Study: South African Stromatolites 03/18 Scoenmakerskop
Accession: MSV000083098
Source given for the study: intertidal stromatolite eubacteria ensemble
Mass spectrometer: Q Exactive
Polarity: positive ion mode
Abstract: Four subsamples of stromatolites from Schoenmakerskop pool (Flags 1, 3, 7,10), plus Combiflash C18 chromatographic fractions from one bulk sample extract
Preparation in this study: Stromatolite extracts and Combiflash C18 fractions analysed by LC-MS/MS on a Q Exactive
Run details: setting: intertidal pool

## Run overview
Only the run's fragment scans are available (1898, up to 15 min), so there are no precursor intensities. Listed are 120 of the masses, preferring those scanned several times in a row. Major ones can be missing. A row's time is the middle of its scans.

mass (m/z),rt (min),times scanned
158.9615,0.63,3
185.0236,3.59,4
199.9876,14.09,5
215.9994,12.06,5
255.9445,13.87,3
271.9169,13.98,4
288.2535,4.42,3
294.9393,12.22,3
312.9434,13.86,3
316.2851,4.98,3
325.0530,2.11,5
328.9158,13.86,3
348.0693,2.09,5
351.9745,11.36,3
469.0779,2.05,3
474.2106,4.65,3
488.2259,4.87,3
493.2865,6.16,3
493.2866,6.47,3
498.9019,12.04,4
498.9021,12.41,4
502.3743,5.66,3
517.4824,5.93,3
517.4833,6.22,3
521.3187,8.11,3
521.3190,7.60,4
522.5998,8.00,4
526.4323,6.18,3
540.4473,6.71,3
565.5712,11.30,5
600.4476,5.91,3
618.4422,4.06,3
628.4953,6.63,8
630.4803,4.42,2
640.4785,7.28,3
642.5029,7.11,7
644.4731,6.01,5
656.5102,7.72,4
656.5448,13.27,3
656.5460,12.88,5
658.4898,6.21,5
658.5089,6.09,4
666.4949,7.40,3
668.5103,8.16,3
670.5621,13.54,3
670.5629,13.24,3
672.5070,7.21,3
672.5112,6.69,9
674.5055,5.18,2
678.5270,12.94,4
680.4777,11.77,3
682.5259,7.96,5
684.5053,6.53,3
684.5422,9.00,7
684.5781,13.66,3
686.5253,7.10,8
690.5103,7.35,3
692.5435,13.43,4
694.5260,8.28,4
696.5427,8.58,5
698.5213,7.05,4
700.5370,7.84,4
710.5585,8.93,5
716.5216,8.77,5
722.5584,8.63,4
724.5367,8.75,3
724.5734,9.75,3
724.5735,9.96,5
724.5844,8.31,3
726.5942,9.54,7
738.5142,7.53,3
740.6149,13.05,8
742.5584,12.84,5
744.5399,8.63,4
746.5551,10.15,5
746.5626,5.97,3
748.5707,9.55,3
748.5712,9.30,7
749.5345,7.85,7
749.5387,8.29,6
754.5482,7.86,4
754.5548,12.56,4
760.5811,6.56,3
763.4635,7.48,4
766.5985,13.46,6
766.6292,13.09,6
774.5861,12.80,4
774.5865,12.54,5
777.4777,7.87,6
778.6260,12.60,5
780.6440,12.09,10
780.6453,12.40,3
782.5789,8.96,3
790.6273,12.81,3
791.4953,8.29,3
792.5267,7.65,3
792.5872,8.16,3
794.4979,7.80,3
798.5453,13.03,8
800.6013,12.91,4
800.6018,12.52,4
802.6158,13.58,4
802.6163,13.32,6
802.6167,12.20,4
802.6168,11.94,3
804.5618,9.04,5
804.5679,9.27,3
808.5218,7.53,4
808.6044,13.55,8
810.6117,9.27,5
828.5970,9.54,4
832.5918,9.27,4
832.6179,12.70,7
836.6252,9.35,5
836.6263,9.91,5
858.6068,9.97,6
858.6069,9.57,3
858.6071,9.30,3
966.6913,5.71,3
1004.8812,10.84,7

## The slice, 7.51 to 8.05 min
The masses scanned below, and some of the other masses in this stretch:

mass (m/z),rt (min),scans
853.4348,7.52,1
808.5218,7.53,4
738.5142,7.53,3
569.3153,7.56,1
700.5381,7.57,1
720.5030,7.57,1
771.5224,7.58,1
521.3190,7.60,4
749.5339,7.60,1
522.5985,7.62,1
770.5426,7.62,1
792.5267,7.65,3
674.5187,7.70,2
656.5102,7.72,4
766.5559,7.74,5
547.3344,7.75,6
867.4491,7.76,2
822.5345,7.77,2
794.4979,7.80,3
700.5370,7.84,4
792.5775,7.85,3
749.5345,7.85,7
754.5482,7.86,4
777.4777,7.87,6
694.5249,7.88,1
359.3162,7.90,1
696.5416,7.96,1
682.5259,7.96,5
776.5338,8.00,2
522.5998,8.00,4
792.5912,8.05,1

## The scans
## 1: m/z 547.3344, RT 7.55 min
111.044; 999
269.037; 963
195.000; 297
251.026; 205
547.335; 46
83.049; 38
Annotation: Low-mass fragments fit 111.044 C6H7O2+. Formula candidates: C35H48O3P+, score 0.83; C36H48ClO2+, score 0.16. The first would be C35H47O3P as [M+H]+. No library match.

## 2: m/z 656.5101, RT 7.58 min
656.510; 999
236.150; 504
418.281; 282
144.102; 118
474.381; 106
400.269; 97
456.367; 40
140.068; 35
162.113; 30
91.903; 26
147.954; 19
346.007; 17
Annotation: Likely formula C37H69NO8 ([M+H]+, ion C37H70NO8+).
Peak assignments:
  656.510 C37H70NO8+ precursor
  474.381 C26H52NO6+ loss of C11H18O2
  456.367 C26H50NO5+
  418.281 C21H40NO7+
  400.269 C21H38NO6+
  236.150 C10H22NO5+
  162.113 C7H16NO3+
  144.102 C7H14NO2+

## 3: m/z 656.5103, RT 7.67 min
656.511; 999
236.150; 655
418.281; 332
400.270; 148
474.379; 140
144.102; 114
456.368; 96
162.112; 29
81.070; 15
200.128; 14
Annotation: Likely formula C37H69NO8 ([M+H]+, ion C37H70NO8+).
Peak assignments:
  656.511 C37H70NO8+ precursor
  474.379 C26H52NO6+ loss of C11H18O2
  456.368 C26H50NO5+
  418.281 C21H40NO7+
  400.270 C21H38NO6+
  236.150 C10H22NO5+
  162.112 C7H16NO3+
  144.102 C7H14NO2+

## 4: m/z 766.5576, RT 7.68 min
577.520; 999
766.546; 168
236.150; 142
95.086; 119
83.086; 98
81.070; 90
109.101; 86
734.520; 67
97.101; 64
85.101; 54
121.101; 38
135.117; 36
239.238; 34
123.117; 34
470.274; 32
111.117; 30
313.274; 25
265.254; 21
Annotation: PG 34:1, C40H77O10P, [M+NH4]+; phosphatidylglycerol (or its isomer BMP) by its class-specific fragments.
Peak assignments:
  577.520 C37H69O4+
  236.150 C10H22NO5+
  109.101 C8H13+
  97.101 C7H13+
  95.086 C7H11+
  85.101 C6H13+
  83.086 C6H11+
  81.070 C6H9+

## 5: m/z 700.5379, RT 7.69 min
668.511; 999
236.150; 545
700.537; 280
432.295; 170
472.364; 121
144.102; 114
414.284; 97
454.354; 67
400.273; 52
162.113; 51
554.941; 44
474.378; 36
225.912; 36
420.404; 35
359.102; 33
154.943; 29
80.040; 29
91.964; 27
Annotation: Mass differences fit CH4O to 668.511. Formula candidates: C39H74NO9+, score 0.51. The first would be C39H73NO9 as [M+H]+. Under C39H74NO9+: peaks explained: 668.511 C38H70NO8+, 472.364 C26H50NO6+, 454.354 C26H48NO5+, 432.295 C22H42NO7+, 414.284 C22H40NO6+, 236.150 C10H22NO5+, 162.113 C7H16NO3+, 144.102 C7H14NO2+. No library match.

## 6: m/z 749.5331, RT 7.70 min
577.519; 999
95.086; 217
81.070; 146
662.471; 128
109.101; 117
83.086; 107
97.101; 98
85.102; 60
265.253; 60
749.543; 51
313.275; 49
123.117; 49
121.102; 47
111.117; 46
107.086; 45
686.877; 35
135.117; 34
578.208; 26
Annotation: Likely formula C40H77O10P ([M+H]+, ion C40H78O10P+). Likely class: Glycerophospholipids.
Peak assignments:
  749.543 C40H78O10P+ precursor
  662.471 C39H67O6P+•
  577.519 C37H69O4+ loss of C3H9O6P
  313.275 C19H37O3+
  265.253 C18H33O+
  123.117 C9H15+
  121.102 C9H13+
  111.117 C8H15+
  109.101 C8H13+
  107.086 C8H11+
  97.101 C7H13+
  95.086 C7H11+
  85.102 C6H13+
  83.086 C6H11+
  81.070 C6H9+

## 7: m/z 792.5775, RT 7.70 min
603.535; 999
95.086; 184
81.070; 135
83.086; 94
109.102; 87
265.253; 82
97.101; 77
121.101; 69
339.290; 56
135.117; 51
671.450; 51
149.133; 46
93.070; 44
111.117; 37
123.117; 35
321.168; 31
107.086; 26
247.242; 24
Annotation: PG 36:2, C42H79O10P, [M+NH4]+; phosphatidylglycerol (or its isomer BMP) by its class-specific fragments. Sum composition; the individual chains are not resolved.
Peak assignments:
  603.535 C39H71O4+
  339.290 C21H39O3+
  265.253 C18H33O+
  149.133 C11H17+
  135.117 C10H15+
  121.101 C9H13+
  109.102 C8H13+
  97.101 C7H13+
  95.086 C7H11+
  93.070 C7H9+
  83.086 C6H11+
  81.070 C6H9+

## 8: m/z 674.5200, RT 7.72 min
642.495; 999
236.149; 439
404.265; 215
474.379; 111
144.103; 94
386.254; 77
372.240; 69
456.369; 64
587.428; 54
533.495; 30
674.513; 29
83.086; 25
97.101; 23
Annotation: Best ion formula, uncertain: C37H72NO9+. This ion alone may not settle the call.
Peak assignments:
  642.495 C36H68NO8+ loss of CH4O
  474.379 C26H52NO6+
  456.369 C26H50NO5+
  404.265 C20H38NO7+
  386.254 C20H36NO6+
  372.240 C19H34NO6+
  236.149 C10H22NO5+
  144.103 C7H14NO2+

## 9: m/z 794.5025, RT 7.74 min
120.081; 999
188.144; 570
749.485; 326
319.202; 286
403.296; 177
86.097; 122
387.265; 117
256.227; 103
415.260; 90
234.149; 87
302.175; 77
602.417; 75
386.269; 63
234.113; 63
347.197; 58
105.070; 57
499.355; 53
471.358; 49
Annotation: Likely formula C44H64N4O8 ([M+NH4]+, ion C44H68N5O8+).
Peak assignments:
  749.485 C43H65N4O7+ loss of CH3NO
  602.417 C34H56N3O6+ loss of C10H12N2O2
  499.355 C30H47N2O4+
  471.358 C29H47N2O3+
  415.260 C24H35N2O4+
  403.296 C24H39N2O3+
  387.265 C23H35N2O3+
  386.269 C24H36NO3+
  347.197 C19H27N2O4+
  319.202 C18H27N2O3+
  302.175 C18H24NO3+
  256.227 C15H30NO2+
  234.149 C14H20NO2+
  234.113 C13H16NO3+
  188.144 C13H18N+
  120.081 C8H10N+
  105.070 C8H9+
  86.097 C5H12N+

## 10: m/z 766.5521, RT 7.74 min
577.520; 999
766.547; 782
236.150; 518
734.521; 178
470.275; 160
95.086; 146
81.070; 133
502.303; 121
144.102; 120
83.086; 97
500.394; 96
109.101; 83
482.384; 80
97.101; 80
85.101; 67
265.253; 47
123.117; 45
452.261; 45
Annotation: Low-mass fragments fit 144.102 C7H14NO2+, 109.101 C8H13+, 97.101 C7H13+, 95.086 C7H11+, 85.101 C6H13+, 83.086 C6H11+, 81.070 C6H9+. Formula: undetermined. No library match.

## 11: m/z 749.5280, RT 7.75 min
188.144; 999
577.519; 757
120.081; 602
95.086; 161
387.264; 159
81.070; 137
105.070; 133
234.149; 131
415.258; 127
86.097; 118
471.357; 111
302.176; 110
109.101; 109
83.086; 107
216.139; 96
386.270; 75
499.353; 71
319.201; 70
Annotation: Low-mass fragments fit 120.081 C8H10N+, 109.101 C8H13+, 105.070 C8H9+, 95.086 C7H11+, 86.097 C5H12N+, 83.086 C6H11+, 81.070 C6H9+. Commonly read as 120.081 (phenylalanine immonium), though other structures fit. Formula: undetermined. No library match.

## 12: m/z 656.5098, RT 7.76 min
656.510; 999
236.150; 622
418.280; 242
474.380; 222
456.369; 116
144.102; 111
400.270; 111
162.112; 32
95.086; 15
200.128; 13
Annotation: Likely formula C37H69NO8 ([M+H]+, ion C37H70NO8+).
Peak assignments:
  656.510 C37H70NO8+ precursor
  474.380 C26H52NO6+ loss of C11H18O2
  456.369 C26H50NO5+
  418.280 C21H40NO7+
  400.270 C21H38NO6+
  236.150 C10H22NO5+
  162.112 C7H16NO3+
  144.102 C7H14NO2+

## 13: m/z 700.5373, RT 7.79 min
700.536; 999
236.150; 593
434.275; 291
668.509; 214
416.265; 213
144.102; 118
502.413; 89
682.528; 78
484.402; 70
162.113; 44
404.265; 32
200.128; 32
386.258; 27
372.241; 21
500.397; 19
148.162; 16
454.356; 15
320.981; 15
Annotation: Level 4: C39H73NO9 | [M+H]+.
Peak assignments:
  700.536 C39H74NO9+ precursor
  682.528 C39H72NO8+ loss of H2O
  668.509 C38H70NO8+ loss of CH4O
  502.413 C28H56NO6+ loss of C11H18O3
  484.402 C28H54NO5+
  434.275 C21H40NO8+
  416.265 C21H38NO7+
  404.265 C20H38NO7+
  236.150 C10H22NO5+
  200.128 C10H18NO3+
  162.113 C7H16NO3+
  144.102 C7H14NO2+

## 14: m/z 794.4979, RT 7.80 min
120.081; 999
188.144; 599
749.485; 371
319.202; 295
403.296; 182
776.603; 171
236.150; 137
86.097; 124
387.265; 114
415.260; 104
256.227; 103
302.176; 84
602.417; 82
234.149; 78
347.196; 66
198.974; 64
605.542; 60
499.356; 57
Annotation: Best ion formula, uncertain: C48H69NNaO7+. This ion alone may not settle the call.
Peak assignments:
  602.417 C37H57NNaO4+ loss of C11H12O3
  415.260 C27H36NaO2+
  403.296 C27H40NaO+
  387.265 C26H36NaO+
  302.176 C18H24NO3+
  256.227 C15H30NO2+
  236.150 C10H22NO5+
  234.149 C14H20NO2+
  188.144 C13H18N+
  120.081 C8H10N+
  86.097 C5H12N+

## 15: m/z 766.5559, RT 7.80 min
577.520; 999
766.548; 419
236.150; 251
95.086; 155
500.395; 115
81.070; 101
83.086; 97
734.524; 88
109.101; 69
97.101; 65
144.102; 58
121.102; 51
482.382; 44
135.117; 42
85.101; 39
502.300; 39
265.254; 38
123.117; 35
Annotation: The ion is C40H81NO10P+. Likely class: Glycerophospholipids.
Peak assignments:
  577.520 C37H69O4+
  500.395 C28H54NO6+
  236.150 C10H22NO5+
  135.117 C10H15+
  121.102 C9H13+
  109.101 C8H13+
  97.101 C7H13+
  95.086 C7H11+
  83.086 C6H11+
  81.070 C6H9+

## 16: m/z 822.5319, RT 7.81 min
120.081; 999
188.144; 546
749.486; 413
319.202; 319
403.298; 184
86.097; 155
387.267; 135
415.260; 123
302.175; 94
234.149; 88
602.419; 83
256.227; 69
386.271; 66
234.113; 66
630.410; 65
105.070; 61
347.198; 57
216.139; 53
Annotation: Low-mass fragments fit 120.081 C8H10N+, 105.070 C8H9+, 86.097 C5H12N+. Commonly read as 120.081 (phenylalanine immonium), 86.097 (leucine or isoleucine immonium), though other structures fit. Formula: undetermined. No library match.

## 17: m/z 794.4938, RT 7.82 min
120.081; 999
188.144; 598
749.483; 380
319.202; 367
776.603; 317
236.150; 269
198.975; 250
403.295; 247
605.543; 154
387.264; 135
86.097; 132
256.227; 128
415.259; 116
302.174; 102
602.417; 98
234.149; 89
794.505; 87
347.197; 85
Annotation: Low-mass fragments fit 120.081 C8H10N+, 86.097 C5H12N+. Commonly read as 120.081 (phenylalanine immonium), though other structures fit. Formula: undetermined. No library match.

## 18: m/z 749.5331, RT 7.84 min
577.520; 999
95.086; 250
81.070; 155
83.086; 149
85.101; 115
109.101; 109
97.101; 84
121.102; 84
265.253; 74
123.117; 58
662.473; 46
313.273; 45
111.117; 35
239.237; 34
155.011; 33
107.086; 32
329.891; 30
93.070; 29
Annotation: Likely formula C40H77O10P ([M+H]+, ion C40H78O10P+). Likely class: Glycerophospholipids.
Peak assignments:
  577.520 C37H69O4+ loss of C3H9O6P
  265.253 C18H33O+
  123.117 C9H15+
  121.102 C9H13+
  109.101 C8H13+
  97.101 C7H13+
  95.086 C7H11+
  85.101 C6H13+
  83.086 C6H11+
  81.070 C6H9+

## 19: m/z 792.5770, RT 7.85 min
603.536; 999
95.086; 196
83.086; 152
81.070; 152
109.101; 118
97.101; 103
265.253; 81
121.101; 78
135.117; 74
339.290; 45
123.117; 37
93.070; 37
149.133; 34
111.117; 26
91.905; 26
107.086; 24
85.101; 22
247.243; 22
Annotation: Fragments are those of a phosphatidylglycerol (or its isomer BMP). Mass fits PG 36:2, C42H79O10P, as [M+NH4]+. Only the total of carbons and double bonds is known.
Peak assignments:
  603.536 C39H71O4+
  339.290 C21H39O3+
  265.253 C18H33O+
  135.117 C10H15+
  121.101 C9H13+
  109.101 C8H13+
  97.101 C7H13+
  95.086 C7H11+
  83.086 C6H11+
  81.070 C6H9+

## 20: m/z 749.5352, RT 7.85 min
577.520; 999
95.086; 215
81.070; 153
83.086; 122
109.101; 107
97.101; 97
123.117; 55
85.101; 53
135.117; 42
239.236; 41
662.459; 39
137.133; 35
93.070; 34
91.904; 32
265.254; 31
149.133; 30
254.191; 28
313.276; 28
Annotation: Likely formula C40H77O10P ([M+H]+, ion C40H78O10P+). Likely class: Glycerophospholipids.
Peak assignments:
  577.520 C37H69O4+ loss of C3H9O6P
  239.236 C16H31O+
  135.117 C10H15+
  123.117 C9H15+
  109.101 C8H13+
  97.101 C7H13+
  95.086 C7H11+
  85.101 C6H13+
  83.086 C6H11+
  81.070 C6H9+

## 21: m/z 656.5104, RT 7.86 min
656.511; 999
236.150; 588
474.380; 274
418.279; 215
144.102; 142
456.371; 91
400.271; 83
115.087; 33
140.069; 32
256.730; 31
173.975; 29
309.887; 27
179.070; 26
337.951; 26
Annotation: Likely formula C37H69NO8 ([M+H]+, ion C37H70NO8+).
Peak assignments:
  656.511 C37H70NO8+ precursor
  474.380 C26H52NO6+ loss of C11H18O2
  456.371 C26H50NO5+
  418.279 C21H40NO7+
  400.271 C21H38NO6+
  236.150 C10H22NO5+
  179.070 C10H11O3+
  144.102 C7H14NO2+

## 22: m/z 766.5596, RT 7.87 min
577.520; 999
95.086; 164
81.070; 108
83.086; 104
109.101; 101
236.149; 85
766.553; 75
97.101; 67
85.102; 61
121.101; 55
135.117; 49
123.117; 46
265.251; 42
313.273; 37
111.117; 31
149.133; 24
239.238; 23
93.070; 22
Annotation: Likely formula C40H77O10P ([M+NH4]+, ion C40H81NO10P+). Likely class: Glycerophospholipids.
Peak assignments:
  766.553 C40H81NO10P+ precursor
  577.520 C37H69O4+
  236.149 C10H22NO5+
  135.117 C10H15+
  123.117 C9H15+
  121.101 C9H13+
  109.101 C8H13+
  97.101 C7H13+
  95.086 C7H11+
  85.102 C6H13+
  83.086 C6H11+
  81.070 C6H9+

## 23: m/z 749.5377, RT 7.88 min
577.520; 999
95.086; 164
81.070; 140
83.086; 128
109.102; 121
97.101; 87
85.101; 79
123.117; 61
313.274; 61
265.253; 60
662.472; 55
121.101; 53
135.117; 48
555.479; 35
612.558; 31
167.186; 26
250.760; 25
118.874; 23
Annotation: Likely formula C40H77O10P ([M+H]+, ion C40H78O10P+). Likely class: Glycerophospholipids.
Peak assignments:
  577.520 C37H69O4+ loss of C3H9O6P
  313.274 C19H37O3+
  265.253 C18H33O+
  135.117 C10H15+
  123.117 C9H15+
  121.101 C9H13+
  109.102 C8H13+
  97.101 C7H13+
  95.086 C7H11+
  85.101 C6H13+
  83.086 C6H11+
  81.070 C6H9+

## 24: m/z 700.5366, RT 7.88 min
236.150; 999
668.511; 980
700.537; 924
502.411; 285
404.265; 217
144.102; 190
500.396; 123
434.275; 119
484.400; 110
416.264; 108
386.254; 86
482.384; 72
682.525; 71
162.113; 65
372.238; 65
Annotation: Formula C39H73NO9 ([M+H]+), rings plus double bonds: 4. No structure assigned.
Peak assignments:
  700.537 C39H74NO9+ precursor
  682.525 C39H72NO8+ loss of H2O
  668.511 C38H70NO8+ loss of CH4O
  502.411 C28H56NO6+ loss of C11H18O3
  500.396 C28H54NO6+
  484.400 C28H54NO5+
  482.384 C28H52NO5+
  434.275 C21H40NO8+
  416.264 C21H38NO7+
  404.265 C20H38NO7+
  386.254 C20H36NO6+
  372.238 C19H34NO6+
  236.150 C10H22NO5+
  162.113 C7H16NO3+
  144.102 C7H14NO2+

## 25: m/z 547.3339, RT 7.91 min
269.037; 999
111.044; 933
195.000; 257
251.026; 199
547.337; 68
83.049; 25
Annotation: Low-mass fragments fit 111.044 C6H7O2+. Formula candidates: C35H48O3P+, score 0.27. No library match.

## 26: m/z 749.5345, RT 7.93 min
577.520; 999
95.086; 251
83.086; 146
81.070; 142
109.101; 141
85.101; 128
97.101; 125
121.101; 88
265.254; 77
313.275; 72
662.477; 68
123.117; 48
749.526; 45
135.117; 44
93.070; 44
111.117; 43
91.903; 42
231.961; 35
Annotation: Likely formula C40H77O10P ([M+H]+, ion C40H78O10P+). Likely class: Glycerophospholipids.
Peak assignments:
  749.526 C40H78O10P+ precursor
  577.520 C37H69O4+ loss of C3H9O6P
  313.275 C19H37O3+
  265.254 C18H33O+
  135.117 C10H15+
  123.117 C9H15+
  121.101 C9H13+
  111.117 C8H15+
  109.101 C8H13+
  97.101 C7H13+
  95.086 C7H11+
  93.070 C7H9+
  85.101 C6H13+
  83.086 C6H11+
  81.070 C6H9+

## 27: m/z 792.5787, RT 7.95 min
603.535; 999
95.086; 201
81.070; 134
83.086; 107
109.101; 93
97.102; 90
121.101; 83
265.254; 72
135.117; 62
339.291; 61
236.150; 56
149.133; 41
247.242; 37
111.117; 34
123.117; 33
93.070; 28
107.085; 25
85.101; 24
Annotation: Level 3: PG 36:2 | C42H79O10P | [M+NH4]+. Only the total of carbons and double bonds is known.
Peak assignments:
  603.535 C39H71O4+
  339.291 C21H39O3+
  265.254 C18H33O+
  236.150 C10H22NO5+
  149.133 C11H17+
  135.117 C10H15+
  121.101 C9H13+
  109.101 C8H13+
  97.102 C7H13+
  95.086 C7H11+
  83.086 C6H11+
  81.070 C6H9+

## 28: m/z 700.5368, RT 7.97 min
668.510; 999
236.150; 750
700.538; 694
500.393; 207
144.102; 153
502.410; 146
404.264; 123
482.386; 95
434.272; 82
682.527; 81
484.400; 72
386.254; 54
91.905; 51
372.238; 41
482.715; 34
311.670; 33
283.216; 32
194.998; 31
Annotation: Ion C39H74NO9+; neutral C39H73NO9, RDBE 4; structure open.
Peak assignments:
  700.538 C39H74NO9+ precursor
  682.527 C39H72NO8+ loss of H2O
  668.510 C38H70NO8+ loss of CH4O
  502.410 C28H56NO6+ loss of C11H18O3
  500.393 C28H54NO6+
  484.400 C28H54NO5+
  482.386 C28H52NO5+
  404.264 C20H38NO7+
  386.254 C20H36NO6+
  372.238 C19H34NO6+
  236.150 C10H22NO5+
  144.102 C7H14NO2+

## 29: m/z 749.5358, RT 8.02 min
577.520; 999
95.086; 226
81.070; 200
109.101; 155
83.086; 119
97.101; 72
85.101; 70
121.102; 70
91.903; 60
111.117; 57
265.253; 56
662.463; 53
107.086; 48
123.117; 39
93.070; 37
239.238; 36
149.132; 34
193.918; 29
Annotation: Likely formula C40H77O10P ([M+H]+, ion C40H78O10P+). Likely class: Glycerophospholipids.
Peak assignments:
  577.520 C37H69O4+ loss of C3H9O6P
  265.253 C18H33O+
  121.102 C9H13+
  111.117 C8H15+
  109.101 C8H13+
  107.086 C8H11+
  97.101 C7H13+
  95.086 C7H11+
  85.101 C6H13+
  83.086 C6H11+
  81.070 C6H9+

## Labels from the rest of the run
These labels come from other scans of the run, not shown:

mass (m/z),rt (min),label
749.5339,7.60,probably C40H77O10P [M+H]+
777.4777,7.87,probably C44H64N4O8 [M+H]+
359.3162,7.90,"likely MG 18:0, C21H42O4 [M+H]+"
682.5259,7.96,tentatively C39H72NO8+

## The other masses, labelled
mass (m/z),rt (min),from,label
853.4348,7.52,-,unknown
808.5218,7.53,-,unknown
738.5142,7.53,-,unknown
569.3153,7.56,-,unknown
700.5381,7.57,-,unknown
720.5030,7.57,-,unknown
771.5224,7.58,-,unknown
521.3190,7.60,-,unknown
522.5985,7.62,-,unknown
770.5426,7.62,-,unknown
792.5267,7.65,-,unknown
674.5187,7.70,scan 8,tentatively C37H72NO9+
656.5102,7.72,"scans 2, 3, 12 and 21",probably C37H69NO8 [M+H]+
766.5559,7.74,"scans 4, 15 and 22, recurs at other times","PG 34:1 or its isomer BMP, C40H77O10P [M+NH4]+ (perhaps background, or a peak's tail)"
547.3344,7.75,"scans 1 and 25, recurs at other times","unknown (perhaps background, or a peak's tail)"
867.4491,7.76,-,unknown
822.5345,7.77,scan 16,unknown
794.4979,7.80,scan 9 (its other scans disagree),probably C44H64N4O8 [M+NH4]+
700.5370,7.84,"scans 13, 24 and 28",probably C39H73NO9 [M+H]+
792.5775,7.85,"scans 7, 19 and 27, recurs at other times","PG 36:2 or its isomer BMP, C42H79O10P [M+NH4]+ (perhaps background, or a peak's tail)"
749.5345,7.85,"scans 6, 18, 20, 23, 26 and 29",probably C40H77O10P [M+H]+
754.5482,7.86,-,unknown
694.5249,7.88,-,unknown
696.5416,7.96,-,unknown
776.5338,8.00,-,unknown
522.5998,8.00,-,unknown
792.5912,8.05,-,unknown